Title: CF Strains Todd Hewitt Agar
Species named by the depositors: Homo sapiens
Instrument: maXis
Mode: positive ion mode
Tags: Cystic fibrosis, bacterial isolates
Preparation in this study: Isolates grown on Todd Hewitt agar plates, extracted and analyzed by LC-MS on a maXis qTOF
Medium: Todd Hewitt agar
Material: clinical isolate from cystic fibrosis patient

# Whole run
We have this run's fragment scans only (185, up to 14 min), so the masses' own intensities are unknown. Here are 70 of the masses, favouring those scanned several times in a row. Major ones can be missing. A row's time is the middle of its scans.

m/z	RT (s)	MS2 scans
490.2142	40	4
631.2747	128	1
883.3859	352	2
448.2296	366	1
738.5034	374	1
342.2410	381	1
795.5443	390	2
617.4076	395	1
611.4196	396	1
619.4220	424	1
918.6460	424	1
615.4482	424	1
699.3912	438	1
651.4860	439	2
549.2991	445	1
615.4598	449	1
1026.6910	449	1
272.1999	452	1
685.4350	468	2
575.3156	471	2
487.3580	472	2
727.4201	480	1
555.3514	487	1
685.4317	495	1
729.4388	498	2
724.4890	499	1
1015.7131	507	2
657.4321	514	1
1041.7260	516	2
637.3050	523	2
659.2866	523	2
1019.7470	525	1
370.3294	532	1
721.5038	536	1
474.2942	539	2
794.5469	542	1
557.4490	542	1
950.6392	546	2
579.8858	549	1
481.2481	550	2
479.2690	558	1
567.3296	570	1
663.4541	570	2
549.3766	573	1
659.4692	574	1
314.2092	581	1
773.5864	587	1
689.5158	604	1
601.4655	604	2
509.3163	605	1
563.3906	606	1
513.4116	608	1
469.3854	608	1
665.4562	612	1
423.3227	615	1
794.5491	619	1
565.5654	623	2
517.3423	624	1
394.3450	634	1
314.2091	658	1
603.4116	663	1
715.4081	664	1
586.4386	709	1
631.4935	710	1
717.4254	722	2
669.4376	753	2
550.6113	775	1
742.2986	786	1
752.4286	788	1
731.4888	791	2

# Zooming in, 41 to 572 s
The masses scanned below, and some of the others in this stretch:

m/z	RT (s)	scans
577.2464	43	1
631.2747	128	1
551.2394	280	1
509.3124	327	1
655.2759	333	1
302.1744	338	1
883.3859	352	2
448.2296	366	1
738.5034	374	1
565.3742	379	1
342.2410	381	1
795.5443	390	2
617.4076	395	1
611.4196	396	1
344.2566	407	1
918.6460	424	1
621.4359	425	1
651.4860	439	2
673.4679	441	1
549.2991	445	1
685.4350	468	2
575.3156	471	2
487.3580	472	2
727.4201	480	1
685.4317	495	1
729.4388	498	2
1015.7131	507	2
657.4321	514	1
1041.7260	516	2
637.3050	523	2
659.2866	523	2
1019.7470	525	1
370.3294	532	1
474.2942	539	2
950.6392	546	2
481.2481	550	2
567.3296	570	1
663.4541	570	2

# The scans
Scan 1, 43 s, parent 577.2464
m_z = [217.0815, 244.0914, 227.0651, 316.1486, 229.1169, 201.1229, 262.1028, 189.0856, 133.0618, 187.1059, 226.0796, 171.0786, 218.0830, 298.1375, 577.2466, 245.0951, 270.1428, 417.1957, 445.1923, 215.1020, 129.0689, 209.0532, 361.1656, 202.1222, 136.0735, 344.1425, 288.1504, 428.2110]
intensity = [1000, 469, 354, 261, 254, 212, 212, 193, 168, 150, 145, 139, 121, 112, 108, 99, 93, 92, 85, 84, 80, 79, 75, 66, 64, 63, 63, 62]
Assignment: Likely formula C22H36N6O12 ([M+H]+, ion C22H37N6O12+).
Peak formulas, by exact mass:
- 129.0689 = C10H9+
- 189.0856 = C7H13N2O4+
- 201.1229 = C9H17N2O3+
- 202.1222 = C13H16NO+
- 244.0914 = C9H14N3O5+
- 262.1028 = C9H16N3O6+
- 270.1428 = C12H20N3O4+
- 298.1375 = C13H20N3O5+
- 316.1486 = C13H22N3O6+
- 445.1923 = C18H29N4O9+
- 577.2466 = C22H37N6O12+ precursor

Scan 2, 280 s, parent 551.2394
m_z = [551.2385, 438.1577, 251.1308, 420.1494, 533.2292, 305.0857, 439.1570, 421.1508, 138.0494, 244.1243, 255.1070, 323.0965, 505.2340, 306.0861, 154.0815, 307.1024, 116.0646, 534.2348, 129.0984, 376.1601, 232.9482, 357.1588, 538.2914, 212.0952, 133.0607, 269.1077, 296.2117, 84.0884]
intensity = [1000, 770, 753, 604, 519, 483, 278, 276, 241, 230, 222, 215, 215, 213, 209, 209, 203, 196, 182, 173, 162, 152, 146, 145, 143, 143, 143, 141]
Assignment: Precursor loses H2O to 533.2292, CH2O2 to 505.2340. Formula candidates: C27H39N2O8S+, score 0.10.

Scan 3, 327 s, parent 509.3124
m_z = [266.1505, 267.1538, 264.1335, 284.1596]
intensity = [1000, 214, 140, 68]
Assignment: Ion formula C32H42N2NaO2+; adduct and structure open.
Peak formulas, by exact mass:
- 264.1335 = C16H19NNaO+
- 266.1505 = C16H21NNaO+
- 284.1596 = C16H23NNaO2+

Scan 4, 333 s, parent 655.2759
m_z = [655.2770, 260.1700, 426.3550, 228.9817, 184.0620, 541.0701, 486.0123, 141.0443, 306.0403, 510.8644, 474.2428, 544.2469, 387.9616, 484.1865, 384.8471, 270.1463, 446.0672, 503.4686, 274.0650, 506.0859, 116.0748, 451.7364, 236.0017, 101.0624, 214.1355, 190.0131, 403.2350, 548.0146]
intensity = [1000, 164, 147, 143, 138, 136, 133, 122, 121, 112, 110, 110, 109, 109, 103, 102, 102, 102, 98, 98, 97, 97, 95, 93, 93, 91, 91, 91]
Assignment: Ion formula probably C36H39N4O8+.
Peak formulas, by exact mass:
- 141.0443 = C9H5N2+
- 474.2428 = C33H32NO2+
- 655.2770 = C36H39N4O8+ precursor

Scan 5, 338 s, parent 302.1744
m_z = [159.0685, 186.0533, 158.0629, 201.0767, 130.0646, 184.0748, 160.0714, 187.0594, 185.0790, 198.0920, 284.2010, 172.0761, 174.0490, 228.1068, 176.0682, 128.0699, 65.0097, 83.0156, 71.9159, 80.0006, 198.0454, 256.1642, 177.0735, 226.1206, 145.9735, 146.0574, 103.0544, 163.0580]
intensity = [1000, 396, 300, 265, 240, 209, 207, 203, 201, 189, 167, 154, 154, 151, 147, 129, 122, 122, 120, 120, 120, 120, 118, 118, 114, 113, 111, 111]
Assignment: Likely formula C18H23NO3 ([M+H]+, ion C18H24NO3+).
Peak formulas, by exact mass:
- 103.0544 = C8H7+
- 128.0699 = C6H10NO2+
- 130.0646 = C9H8N+
- 172.0761 = C11H10NO+
- 184.0748 = C12H10NO+
- 186.0533 = C11H8NO2+
- 198.0920 = C13H12NO+
- 226.1206 = C15H16NO+ (loss of C3H8O2)

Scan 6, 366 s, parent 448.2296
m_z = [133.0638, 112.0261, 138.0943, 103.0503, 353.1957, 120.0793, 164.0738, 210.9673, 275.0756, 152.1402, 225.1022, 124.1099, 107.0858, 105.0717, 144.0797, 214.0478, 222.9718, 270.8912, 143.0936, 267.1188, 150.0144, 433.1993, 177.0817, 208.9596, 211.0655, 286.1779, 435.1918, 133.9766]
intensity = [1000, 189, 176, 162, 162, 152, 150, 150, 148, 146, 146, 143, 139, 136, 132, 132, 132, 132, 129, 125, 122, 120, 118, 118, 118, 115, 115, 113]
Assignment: Precursor loses C6H10O5 to 286.1779. Small ions: 107.0858 C8H11+.

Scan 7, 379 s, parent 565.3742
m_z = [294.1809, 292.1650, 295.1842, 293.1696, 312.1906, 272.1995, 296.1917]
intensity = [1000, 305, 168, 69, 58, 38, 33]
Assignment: Ion formula C36H50N2NaO2+; adduct and structure open.
Peak formulas, by exact mass:
- 292.1650 = C18H23NNaO+
- 294.1809 = C18H25NNaO+
- 312.1906 = C18H27NNaO2+

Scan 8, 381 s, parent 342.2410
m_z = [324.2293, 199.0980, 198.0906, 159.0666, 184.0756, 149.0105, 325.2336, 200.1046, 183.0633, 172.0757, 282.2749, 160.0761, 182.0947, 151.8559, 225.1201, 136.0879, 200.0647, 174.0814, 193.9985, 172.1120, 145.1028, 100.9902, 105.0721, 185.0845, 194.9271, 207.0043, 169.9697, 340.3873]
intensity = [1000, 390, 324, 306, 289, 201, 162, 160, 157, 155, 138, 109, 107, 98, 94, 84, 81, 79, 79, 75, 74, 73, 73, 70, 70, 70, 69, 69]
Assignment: Ion formula probably C22H32NO2+.
Peak formulas, by exact mass:
- 160.0761 = C10H10NO+
- 172.0757 = C11H10NO+
- 172.1120 = C12H14N+
- 182.0947 = C13H12N+
- 184.0756 = C12H10NO+
- 198.0906 = C13H12NO+
- 200.1046 = C13H14NO+
- 324.2293 = C22H30NO+ (loss of H2O)

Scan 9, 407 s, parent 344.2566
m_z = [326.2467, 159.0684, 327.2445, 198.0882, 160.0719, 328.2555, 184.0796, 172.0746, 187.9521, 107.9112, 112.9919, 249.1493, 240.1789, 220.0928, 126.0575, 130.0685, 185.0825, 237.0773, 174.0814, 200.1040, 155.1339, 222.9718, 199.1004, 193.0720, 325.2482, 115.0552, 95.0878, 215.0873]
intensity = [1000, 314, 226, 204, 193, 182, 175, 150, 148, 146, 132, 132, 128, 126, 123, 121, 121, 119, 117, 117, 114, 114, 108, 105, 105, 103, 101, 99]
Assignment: Ion formula probably C22H34NO2+. Some main peaks are unassigned, so the spectrum may be mixed.

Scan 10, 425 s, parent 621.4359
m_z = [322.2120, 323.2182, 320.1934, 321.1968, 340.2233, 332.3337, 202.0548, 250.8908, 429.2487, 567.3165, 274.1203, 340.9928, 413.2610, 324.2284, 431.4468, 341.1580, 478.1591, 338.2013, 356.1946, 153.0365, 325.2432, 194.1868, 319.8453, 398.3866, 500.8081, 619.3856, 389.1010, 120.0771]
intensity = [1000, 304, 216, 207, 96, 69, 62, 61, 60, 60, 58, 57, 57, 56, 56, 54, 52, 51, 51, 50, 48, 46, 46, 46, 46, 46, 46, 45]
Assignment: Ion formula probably C40H58N2NaO2+. Another ion of the same compound would help confirm this.
Peak formulas, by exact mass:
- 120.0771 = C6H11NNa+
- 194.1868 = C11H25NNa+
- 321.1968 = C21H25N2O+
- 322.2120 = C20H29NNaO+
- 356.1946 = C23H27NNaO+

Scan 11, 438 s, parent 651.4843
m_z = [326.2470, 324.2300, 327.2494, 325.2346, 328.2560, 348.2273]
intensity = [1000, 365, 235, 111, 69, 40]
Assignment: Ion formula C44H63N2O2+; adduct and structure open.
Peak formulas, by exact mass:
- 324.2300 = C22H30NO+
- 326.2470 = C22H32NO+

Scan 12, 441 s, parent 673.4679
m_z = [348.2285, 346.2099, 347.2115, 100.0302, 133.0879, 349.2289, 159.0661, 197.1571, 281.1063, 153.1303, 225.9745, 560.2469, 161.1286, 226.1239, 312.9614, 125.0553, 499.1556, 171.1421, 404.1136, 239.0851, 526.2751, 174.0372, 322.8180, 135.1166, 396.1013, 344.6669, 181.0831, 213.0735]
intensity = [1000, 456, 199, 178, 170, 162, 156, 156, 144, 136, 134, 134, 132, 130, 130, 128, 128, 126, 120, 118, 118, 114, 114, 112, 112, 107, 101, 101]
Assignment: Ion formula C44H62N2NaO2+; adduct and structure open. Another ion of the same compound would help confirm this. Some main peaks are unassigned, so the spectrum may be mixed.

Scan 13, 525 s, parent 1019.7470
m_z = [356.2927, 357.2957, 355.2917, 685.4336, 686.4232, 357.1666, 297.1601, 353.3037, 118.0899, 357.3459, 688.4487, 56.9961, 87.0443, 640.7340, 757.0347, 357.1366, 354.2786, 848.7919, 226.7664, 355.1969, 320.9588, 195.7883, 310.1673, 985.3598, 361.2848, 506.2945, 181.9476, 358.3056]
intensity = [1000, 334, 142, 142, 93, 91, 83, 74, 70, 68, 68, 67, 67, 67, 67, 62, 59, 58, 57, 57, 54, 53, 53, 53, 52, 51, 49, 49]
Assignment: Small ions: 87.0443 C4H7O2+, 56.9961 C2HO2+.

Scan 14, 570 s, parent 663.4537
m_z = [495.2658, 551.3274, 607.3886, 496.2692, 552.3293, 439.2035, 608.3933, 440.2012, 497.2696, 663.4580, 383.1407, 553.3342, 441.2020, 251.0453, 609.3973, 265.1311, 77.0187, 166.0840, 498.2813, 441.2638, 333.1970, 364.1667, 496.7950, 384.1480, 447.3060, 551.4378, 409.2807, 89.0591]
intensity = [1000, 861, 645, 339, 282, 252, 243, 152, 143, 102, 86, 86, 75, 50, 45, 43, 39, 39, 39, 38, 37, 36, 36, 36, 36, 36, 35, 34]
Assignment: C42H63O4P, seen as [M+H]+. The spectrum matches Tris(2,4-di-tert-butylphenyl)phosphate, CC(C)(C)c1ccc(OP(=O)(Oc2ccc(C(C)(C)C)cc2C(C)(C)C)Oc2ccc(C(C)(C)C)cc2C(C)(C)C)c(C(C)(C)C)c1 (MSI level 2).
Peak formulas, by exact mass:
- 383.1407 = C22H24O4P+
- 439.2035 = C26H32O4P+
- 495.2658 = C30H40O4P+
- 551.3274 = C34H48O4P+
- 607.3886 = C38H56O4P+ (loss of C4H8)
- 663.4580 = C42H64O4P+ precursor

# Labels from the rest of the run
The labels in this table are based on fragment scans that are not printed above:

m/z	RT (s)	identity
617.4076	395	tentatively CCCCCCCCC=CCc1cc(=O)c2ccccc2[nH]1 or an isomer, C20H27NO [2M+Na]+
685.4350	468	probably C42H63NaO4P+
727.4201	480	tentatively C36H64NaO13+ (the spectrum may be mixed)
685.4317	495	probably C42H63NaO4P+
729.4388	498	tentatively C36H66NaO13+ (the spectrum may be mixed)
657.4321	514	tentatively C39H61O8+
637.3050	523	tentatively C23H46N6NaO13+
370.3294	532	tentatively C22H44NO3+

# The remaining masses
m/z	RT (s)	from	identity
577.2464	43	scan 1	probably C22H36N6O12 [M+H]+
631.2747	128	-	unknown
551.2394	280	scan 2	unknown
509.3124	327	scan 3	C32H42N2NaO2+
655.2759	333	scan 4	tentatively C36H39N4O8+
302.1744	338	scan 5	probably C18H23NO3 [M+H]+
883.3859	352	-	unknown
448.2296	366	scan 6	unknown
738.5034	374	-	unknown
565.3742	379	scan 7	C36H50N2NaO2+
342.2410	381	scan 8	tentatively C22H32NO2+
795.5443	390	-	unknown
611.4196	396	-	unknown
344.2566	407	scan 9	tentatively C22H34NO2+ (the spectrum may be mixed)
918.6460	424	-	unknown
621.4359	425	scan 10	tentatively C40H58N2NaO2+
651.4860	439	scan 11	C44H63N2O2+
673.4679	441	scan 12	probably C44H62N2NaO2+ (the spectrum may be mixed)
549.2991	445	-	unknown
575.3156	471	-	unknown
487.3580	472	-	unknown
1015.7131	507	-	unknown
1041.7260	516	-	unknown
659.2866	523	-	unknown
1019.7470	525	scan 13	unknown
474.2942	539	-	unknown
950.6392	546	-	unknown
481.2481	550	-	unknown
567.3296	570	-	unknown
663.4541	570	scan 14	putatively Tris(2,4-di-tert-butylphenyl)phosphate, C42H63O4P [M+H]+, usually a lab contaminant